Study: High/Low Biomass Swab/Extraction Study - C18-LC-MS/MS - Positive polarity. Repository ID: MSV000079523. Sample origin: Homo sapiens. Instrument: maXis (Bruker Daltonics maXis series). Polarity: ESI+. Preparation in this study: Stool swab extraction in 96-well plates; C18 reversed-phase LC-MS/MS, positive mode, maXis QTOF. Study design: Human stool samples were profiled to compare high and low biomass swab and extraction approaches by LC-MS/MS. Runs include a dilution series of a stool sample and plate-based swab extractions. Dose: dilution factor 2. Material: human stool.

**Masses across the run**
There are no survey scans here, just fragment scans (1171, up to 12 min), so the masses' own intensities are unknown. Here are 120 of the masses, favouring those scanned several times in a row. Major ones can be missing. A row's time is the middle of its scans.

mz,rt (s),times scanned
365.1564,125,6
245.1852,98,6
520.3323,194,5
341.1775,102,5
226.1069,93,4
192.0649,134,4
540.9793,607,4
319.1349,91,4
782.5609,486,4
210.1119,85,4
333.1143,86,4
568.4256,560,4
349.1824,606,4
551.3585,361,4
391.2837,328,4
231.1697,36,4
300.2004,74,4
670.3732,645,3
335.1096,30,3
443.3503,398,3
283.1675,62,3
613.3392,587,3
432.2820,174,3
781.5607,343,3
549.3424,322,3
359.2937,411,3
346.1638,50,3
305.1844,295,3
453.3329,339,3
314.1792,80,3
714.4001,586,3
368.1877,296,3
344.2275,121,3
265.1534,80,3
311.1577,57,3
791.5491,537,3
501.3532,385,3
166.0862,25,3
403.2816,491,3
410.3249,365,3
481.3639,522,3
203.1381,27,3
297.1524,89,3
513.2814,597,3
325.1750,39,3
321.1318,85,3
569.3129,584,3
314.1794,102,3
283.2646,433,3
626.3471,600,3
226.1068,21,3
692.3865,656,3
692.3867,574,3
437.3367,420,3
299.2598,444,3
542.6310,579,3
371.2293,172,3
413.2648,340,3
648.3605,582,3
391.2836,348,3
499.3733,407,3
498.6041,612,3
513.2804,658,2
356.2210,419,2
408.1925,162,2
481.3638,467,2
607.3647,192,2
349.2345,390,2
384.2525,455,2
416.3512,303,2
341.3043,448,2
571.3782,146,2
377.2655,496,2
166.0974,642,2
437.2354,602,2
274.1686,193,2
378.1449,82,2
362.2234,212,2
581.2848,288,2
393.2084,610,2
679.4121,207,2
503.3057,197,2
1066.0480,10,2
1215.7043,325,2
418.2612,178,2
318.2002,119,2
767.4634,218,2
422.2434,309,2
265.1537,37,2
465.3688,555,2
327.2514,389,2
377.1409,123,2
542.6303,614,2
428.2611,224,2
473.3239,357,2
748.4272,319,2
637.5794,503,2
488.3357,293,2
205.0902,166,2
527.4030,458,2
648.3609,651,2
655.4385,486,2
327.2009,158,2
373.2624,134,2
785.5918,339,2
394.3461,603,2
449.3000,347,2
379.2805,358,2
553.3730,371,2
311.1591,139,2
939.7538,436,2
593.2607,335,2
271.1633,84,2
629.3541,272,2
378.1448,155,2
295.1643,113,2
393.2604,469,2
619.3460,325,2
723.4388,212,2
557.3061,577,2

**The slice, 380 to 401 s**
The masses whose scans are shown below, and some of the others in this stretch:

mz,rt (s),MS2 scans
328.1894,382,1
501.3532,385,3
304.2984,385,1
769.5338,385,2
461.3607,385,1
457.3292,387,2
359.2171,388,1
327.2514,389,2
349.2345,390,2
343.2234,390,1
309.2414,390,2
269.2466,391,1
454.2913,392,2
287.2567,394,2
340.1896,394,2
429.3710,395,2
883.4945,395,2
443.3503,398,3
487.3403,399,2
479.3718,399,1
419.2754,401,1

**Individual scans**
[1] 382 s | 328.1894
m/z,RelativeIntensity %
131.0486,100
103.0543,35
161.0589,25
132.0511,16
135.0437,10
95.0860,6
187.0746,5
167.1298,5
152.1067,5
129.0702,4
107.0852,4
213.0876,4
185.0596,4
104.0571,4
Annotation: Ion formula C20H26NO3+; adduct and structure open. Class: Benzodioxoles.
Peak formulas, by exact mass: m/z 95.0860 C7H11+ | m/z 103.0543 C8H7+ | m/z 131.0486 C9H7O+ | m/z 135.0437 C8H7O2+ | m/z 152.1067 C9H14NO+ | m/z 161.0589 C10H9O2+ | m/z 187.0746 C12H11O2+

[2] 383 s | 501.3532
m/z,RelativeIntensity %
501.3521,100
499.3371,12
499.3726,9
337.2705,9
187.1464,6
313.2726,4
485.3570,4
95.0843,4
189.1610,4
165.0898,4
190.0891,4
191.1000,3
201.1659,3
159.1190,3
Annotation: Tentative composition C29H50NaO5+.

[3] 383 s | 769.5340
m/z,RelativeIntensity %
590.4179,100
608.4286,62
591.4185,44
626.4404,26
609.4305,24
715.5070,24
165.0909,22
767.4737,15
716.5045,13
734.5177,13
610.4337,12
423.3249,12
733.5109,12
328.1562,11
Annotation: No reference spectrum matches. No formula scored well. Losses from the precursor: 2 H2O to 733.5109. Fragments with one fitting formula: 165.0909 C10H13O2+.

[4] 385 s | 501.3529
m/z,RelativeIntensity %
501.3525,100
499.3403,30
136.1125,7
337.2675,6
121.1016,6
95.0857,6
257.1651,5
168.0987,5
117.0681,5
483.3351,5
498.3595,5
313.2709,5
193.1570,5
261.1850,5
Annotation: Tentative composition C29H50NaO5+.

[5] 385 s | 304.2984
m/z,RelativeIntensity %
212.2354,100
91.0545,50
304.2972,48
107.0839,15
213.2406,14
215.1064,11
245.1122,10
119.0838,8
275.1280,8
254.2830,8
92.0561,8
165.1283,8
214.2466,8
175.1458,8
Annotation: Ion formula C21H38N+; adduct and structure open.

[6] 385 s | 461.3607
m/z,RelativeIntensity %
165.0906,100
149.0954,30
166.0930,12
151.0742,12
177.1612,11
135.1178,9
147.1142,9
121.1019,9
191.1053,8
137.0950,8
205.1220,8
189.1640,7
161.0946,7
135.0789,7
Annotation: C29H49O4+; most likely C29H48O4 as [M+H]+. No structure assigned.
Peak formulas, by exact mass: m/z 137.0950 C9H13O+ | m/z 149.0954 C10H13O+ | m/z 151.0742 C9H11O2+ | m/z 161.0946 C11H13O+ | m/z 165.0906 C10H13O2+ | m/z 189.1640 C14H21+ | m/z 191.1053 C12H15O2+ | m/z 205.1220 C13H17O2+
Possible structures for C29H48O4 [M+H]+ (probability): 13'-carboxy-alpha-tocopherol, Cc1c(C)c2c(c(C)c1O)CCC(C)(CCCC(C)CCCC(C)CCCC(C)C(=O)O)O2 0.42 | something else 0.58

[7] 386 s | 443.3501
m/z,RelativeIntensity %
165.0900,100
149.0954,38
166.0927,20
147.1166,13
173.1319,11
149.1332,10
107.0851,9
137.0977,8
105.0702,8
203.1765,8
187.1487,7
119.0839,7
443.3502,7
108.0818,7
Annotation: Ion formula C29H47O3+; adduct and structure open. Class: Prenol lipids.
Peak formulas, by exact mass: m/z 105.0702 C8H9+ | m/z 107.0851 C8H11+ | m/z 147.1166 C11H15+ | m/z 149.0954 C10H13O+ | m/z 165.0900 C10H13O2+ | m/z 173.1319 C13H17+ | m/z 443.3502 precursor
Possible structures for C29H48O4 [M+H-H2O]+ (probability): 13'-carboxy-alpha-tocopherol, Cc1c(C)c2c(c(C)c1O)CCC(C)(CCCC(C)CCCC(C)CCCC(C)C(=O)O)O2 0.14 | something else 0.86

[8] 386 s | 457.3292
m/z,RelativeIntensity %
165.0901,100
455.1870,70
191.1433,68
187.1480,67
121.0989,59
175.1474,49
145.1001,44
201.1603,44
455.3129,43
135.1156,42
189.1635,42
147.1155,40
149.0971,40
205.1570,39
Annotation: C29H45O4+; most likely C29H44O4 as [M+H]+. No structure assigned.
Peak formulas, by exact mass: m/z 135.1156 C10H15+ | m/z 145.1001 C11H13+ | m/z 147.1155 C11H15+ | m/z 165.0901 C10H13O2+ | m/z 175.1474 C13H19+ | m/z 187.1480 C14H19+ | m/z 189.1635 C14H21+ | m/z 191.1433 C13H19O+ | m/z 205.1570 C14H21O+
Possible structures for C29H44O4 [M+H]+ (probability): CC(C)=CCCC1=C2C(CC3(C)C2CC(O)C2C4(C)CCC(O)C(C)C4CCC23C)OC1=O 0.32 | something else 0.68

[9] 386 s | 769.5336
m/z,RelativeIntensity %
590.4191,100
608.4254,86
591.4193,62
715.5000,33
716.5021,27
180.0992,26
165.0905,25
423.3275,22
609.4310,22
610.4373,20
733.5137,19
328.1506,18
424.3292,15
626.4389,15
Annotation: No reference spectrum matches. No formula scored well. Losses from the precursor: 2 H2O to 733.5137, 3 H2O to 715.5000.

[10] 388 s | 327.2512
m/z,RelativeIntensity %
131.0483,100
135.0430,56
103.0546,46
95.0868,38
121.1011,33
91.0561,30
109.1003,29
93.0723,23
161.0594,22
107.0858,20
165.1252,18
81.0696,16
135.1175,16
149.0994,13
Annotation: C19H35O4+; most likely C19H34O4 as [M+H]+. No structure assigned. Class: Fatty Acyls. This scan alone may not settle the call.
Peak formulas, by exact mass: m/z 81.0696 C6H9+ | m/z 103.0546 C8H7+ | m/z 107.0858 C8H11+ | m/z 109.1003 C8H13+ | m/z 121.1011 C9H13+ | m/z 131.0483 C9H7O+ | m/z 135.0430 C8H7O2+

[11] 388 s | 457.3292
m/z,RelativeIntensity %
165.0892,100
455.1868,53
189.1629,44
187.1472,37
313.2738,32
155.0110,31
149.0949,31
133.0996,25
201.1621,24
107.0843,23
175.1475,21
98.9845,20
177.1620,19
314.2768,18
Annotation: Tentative composition C29H45O4+.

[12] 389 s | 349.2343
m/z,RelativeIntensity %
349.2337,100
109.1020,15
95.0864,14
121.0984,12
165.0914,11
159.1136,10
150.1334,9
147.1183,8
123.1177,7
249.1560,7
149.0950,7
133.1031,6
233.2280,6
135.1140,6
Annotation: Appears at about the same time as scan 10, and the two masses fit one molecule, C19H34O4, as [M+H]+ there and [M+Na]+ here. That would make the ion C19H34NaO4+.

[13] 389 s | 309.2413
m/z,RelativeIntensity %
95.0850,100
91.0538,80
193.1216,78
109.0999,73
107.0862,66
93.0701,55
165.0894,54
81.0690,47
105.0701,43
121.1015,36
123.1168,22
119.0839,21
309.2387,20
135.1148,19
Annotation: Elutes with scan 10, and the two masses fit one molecule, C19H34O4, as [M+H]+ there and [M+H-H2O]+ here. That would make the ion C19H33O3+.
Peak formulas, by exact mass: m/z 81.0690 C6H9+ | m/z 91.0538 C7H7+ | m/z 93.0701 C7H9+ | m/z 95.0850 C7H11+ | m/z 105.0701 C8H9+ | m/z 109.0999 C8H13+ | m/z 121.1015 C9H13+ | m/z 123.1168 C9H15+ | m/z 193.1216 C12H17O2+ | m/z 309.2387 precursor
Possible structures for C19H32O3 [M+H]+ (probability): CCC(=CC(=O)OC)CCC=C(CC)CCC1OC1(C)CC 0.04 | CC1(CO)C=C2CCC3C(C)(CO)CC(O)CC3(C)C2CC1 0.03 | CC1(C=O)CCC2C(C)(CCC3C(C)(CO)CCCC32C)O1 0.03 | something else 0.90

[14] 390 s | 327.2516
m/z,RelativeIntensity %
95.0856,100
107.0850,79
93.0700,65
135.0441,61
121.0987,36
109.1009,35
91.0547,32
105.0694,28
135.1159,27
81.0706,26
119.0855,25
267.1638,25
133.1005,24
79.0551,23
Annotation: C19H35O4+; most likely C19H34O4 as [M+H]+. No structure assigned. Class: Fatty Acyls.
Peak formulas, by exact mass: m/z 91.0547 C7H7+ | m/z 93.0700 C7H9+ | m/z 95.0856 C7H11+ | m/z 105.0694 C8H9+ | m/z 107.0850 C8H11+ | m/z 109.1009 C8H13+ | m/z 119.0855 C9H11+ | m/z 133.1005 C10H13+ | m/z 135.0441 C8H7O2+ | m/z 135.1159 C10H15+

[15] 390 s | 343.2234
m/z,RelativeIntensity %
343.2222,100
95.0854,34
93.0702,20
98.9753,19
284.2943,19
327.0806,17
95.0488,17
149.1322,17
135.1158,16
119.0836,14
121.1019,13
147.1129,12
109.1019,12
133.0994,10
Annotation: Tentative composition C20H32NaO3+.

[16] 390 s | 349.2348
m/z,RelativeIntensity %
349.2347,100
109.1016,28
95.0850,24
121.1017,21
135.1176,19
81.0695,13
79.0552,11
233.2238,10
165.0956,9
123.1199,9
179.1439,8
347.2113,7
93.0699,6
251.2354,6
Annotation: Comes out with scan 10, and the two masses fit one molecule, C19H34O4, as [M+H]+ there and [M+Na]+ here. So this ion is probably C19H34NaO4+.

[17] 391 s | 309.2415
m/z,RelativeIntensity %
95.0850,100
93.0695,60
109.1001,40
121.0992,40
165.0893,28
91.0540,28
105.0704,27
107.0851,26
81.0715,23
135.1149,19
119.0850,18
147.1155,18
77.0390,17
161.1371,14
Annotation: Elutes with scan 10, and the two masses fit one molecule, C19H34O4, as [M+H]+ there and [M+H-H2O]+ here. That would make the ion C19H33O3+.
Peak formulas, by exact mass: m/z 77.0390 C6H5+ | m/z 91.0540 C7H7+ | m/z 93.0695 C7H9+ | m/z 95.0850 C7H11+ | m/z 105.0704 C8H9+ | m/z 107.0851 C8H11+ | m/z 109.1001 C8H13+ | m/z 119.0850 C9H11+ | m/z 147.1155 C11H15+
Possible structures for C19H32O3 [M+H]+ (probability): CCC(=CC(=O)OC)CCC=C(CC)CCC1OC1(C)CC 0.04 | CC1(CO)C=C2CCC3C(C)(CO)CC(O)CC3(C)C2CC1 0.04 | CC1(C=O)CCC2C(C)(CCC3C(C)(CO)CCCC32C)O1 0.04 | something else 0.88

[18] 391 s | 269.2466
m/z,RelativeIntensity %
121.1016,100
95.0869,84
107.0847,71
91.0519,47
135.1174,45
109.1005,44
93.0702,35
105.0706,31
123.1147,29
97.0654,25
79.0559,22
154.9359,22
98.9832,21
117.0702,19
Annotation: Ion formula C17H33O2+; adduct and structure open. Much of the strong signal is not assigned to this ion.

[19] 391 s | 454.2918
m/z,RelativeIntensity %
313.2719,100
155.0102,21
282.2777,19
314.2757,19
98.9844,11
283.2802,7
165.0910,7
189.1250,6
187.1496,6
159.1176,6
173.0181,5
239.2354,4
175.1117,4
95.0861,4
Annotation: [M+H]+ of LPE 16:0, C21H44NO7P (rule-based lipid annotation).
Peak formulas, by exact mass: m/z 95.0861 C7H11+ | m/z 98.9844 H4O4P+ | m/z 155.0102 C3H8O5P+ | m/z 165.0910 C10H13O2+ | m/z 175.1117 C12H15O+ | m/z 239.2354 C16H31O+ | m/z 282.2777 C18H36NO+ | m/z 313.2719 C19H37O3+

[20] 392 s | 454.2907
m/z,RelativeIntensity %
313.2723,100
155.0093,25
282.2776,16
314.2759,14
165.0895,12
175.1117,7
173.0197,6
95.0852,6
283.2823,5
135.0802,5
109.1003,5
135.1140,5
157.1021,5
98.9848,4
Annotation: Lipid: LPE 16:0 (C21H44NO7P, [M+H]+).
Peak formulas, by exact mass: m/z 95.0852 C7H11+ | m/z 98.9848 H4O4P+ | m/z 109.1003 C8H13+ | m/z 135.0802 C9H11O+ | m/z 155.0093 C3H8O5P+ | m/z 165.0895 C10H13O2+ | m/z 173.0197 C3H10O6P+ | m/z 175.1117 C12H15O+ | m/z 282.2776 C18H36NO+ | m/z 313.2723 C19H37O3+

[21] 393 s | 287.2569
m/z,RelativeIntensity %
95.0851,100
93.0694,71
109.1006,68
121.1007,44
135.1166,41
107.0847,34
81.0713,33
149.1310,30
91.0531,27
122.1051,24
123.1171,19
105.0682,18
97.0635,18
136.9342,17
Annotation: Tentative composition C17H35O3+.
Peak formulas, by exact mass: m/z 91.0531 C7H7+ | m/z 93.0694 C7H9+ | m/z 95.0851 C7H11+ | m/z 97.0635 C6H9O+ | m/z 107.0847 C8H11+ | m/z 109.1006 C8H13+ | m/z 121.1007 C9H13+ | m/z 123.1171 C9H15+ | m/z 135.1166 C10H15+ | m/z 149.1310 C11H17+
Possible structures for C17H34O3 [M+H]+ (probability): methyl 9-hydroxyhexadecanoate, CCCCCCCC(O)CCCCCCCC(=O)OC 0.09 | 8-hydroxyheptadecanoic acid, CCCCCCCCCC(O)CCCCCCC(=O)O 0.07 | 12-hydroxyheptadecanoic acid, CCCCCC(O)CCCCCCCCCCC(=O)O 0.06 | methyl 11-hydroxyhexadecanoate, CCCCCC(O)CCCCCCCCCC(=O)OC 0.06 | something else 0.72

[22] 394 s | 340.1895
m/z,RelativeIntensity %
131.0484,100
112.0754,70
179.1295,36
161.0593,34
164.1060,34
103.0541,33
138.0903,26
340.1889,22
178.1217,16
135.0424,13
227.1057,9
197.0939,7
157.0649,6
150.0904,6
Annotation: Ion formula C21H26NO3+; adduct and structure open. Class: Benzodioxoles.
Peak formulas, by exact mass: m/z 103.0541 C8H7+ | m/z 112.0754 C6H10NO+ | m/z 131.0484 C9H7O+ | m/z 138.0903 C8H12NO+ | m/z 150.0904 C9H12NO+ | m/z 157.0649 C11H9O+ | m/z 161.0593 C10H9O2+ | m/z 164.1060 C10H14NO+ | m/z 178.1217 C11H16NO+ | m/z 179.1295 C11H17NO+• | m/z 227.1057 C15H15O2+ | m/z 340.1889 precursor

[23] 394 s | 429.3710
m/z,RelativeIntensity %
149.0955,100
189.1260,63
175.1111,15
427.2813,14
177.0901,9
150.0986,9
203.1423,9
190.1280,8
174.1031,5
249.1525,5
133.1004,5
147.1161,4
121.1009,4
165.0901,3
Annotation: Ion formula C29H49O2+; adduct and structure open. Class: Prenol lipids.
Peak formulas, by exact mass: m/z 133.1004 C10H13+ | m/z 149.0955 C10H13O+ | m/z 175.1111 C12H15O+ | m/z 177.0901 C11H13O2+ | m/z 189.1260 C13H17O+ | m/z 203.1423 C14H19O+
Possible structures for C29H48O2 [M+H]+ (probability): CC(C)=CCCC(C)CCCC(C)CCCC1(C)CCc2c(C)c(O)c(C)c(C)c2O1 0.09 | Cc1cc(C)c2c(c1C)OC(C)(CCCC(C)CCCC(C)CCCC1(C)CO1)CC2 (in silico) 0.06 | Cc1cc(C)c2c(c1C)OC(C)(CCCC(C)CCCC(C)CCCC(C)C=O)CC2 (in silico) 0.04 | something else 0.81

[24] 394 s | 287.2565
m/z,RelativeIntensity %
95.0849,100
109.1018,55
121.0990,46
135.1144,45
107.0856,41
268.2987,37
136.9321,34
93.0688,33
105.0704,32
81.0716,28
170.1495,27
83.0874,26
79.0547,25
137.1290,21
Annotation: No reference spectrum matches. No formula scored well.

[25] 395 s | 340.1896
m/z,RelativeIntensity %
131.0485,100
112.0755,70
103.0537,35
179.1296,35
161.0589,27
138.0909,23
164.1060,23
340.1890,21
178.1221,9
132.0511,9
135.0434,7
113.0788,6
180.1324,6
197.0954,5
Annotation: Ion formula C21H26NO3+; adduct and structure open. Class: Benzodioxoles.
Peak formulas, by exact mass: m/z 103.0537 C8H7+ | m/z 112.0755 C6H10NO+ | m/z 131.0485 C9H7O+ | m/z 135.0434 C8H7O2+ | m/z 138.0909 C8H12NO+ | m/z 161.0589 C10H9O2+ | m/z 164.1060 C10H14NO+ | m/z 178.1221 C11H16NO+ | m/z 179.1296 C11H17NO+• | m/z 197.0954 C14H13O+ | m/z 340.1890 precursor

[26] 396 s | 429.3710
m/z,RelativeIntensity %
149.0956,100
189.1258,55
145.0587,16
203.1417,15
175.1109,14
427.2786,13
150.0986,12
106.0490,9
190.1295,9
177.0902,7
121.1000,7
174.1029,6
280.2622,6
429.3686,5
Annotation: Tentative composition C29H49O2+.
Peak formulas, by exact mass: m/z 121.1000 C9H13+ | m/z 149.0956 C10H13O+ | m/z 175.1109 C12H15O+ | m/z 177.0902 C11H13O2+ | m/z 189.1258 C13H17O+ | m/z 203.1417 C14H19O+ | m/z 429.3686 precursor

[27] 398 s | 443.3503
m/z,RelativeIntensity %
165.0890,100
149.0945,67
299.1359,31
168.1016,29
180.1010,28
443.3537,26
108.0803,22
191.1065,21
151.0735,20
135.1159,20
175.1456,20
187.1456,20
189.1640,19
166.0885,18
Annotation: Tentative composition C29H47O3+. Much of the strong signal is not assigned to this ion.

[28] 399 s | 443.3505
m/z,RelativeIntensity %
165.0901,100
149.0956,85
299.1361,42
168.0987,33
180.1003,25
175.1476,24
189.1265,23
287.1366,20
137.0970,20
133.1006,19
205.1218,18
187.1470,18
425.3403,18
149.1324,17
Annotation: Ion formula C29H47O3+; adduct and structure open.
Peak formulas, by exact mass: m/z 133.1006 C10H13+ | m/z 149.0956 C10H13O+ | m/z 149.1324 C11H17+ | m/z 165.0901 C10H13O2+ | m/z 175.1476 C13H19+ | m/z 187.1470 C14H19+ | m/z 189.1265 C13H17O+ | m/z 205.1218 C13H17O2+ | m/z 425.3403 C29H45O2+

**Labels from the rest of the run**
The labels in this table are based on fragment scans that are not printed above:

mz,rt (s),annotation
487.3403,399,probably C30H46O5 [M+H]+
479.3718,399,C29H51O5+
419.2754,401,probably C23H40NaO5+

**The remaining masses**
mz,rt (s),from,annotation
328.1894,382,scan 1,C20H26NO3+
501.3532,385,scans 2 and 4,tentatively C29H50NaO5+
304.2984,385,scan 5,probably C21H38N+
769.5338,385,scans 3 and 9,unknown
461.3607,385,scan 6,probably C29H48O4 [M+H]+
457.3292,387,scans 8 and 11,probably C29H44O4 [M+H]+
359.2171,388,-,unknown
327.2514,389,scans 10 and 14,probably C19H34O4 [M+H]+
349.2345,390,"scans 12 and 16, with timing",probably [M+Na]+ of the molecule that gives 327.2514 (C19H34O4)
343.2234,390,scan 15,tentatively C20H32NaO3+
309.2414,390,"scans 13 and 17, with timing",probably [M+H-H2O]+ of the molecule that gives 327.2514 (C19H34O4)
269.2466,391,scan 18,probably C17H33O2+ (the spectrum may be mixed)
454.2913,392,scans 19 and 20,"LPE 16:0, C21H44NO7P [M+H]+"
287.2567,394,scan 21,tentatively C17H35O3+
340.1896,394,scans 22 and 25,C21H26NO3+
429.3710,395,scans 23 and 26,C29H49O2+
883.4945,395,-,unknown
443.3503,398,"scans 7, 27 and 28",C29H47O3+

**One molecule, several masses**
- At 389 s, 3 masses probably come from one molecule, C19H34O4: 327.2514 [M+H]+, 349.2345 [M+Na]+ and 309.2414 [M+H-H2O]+.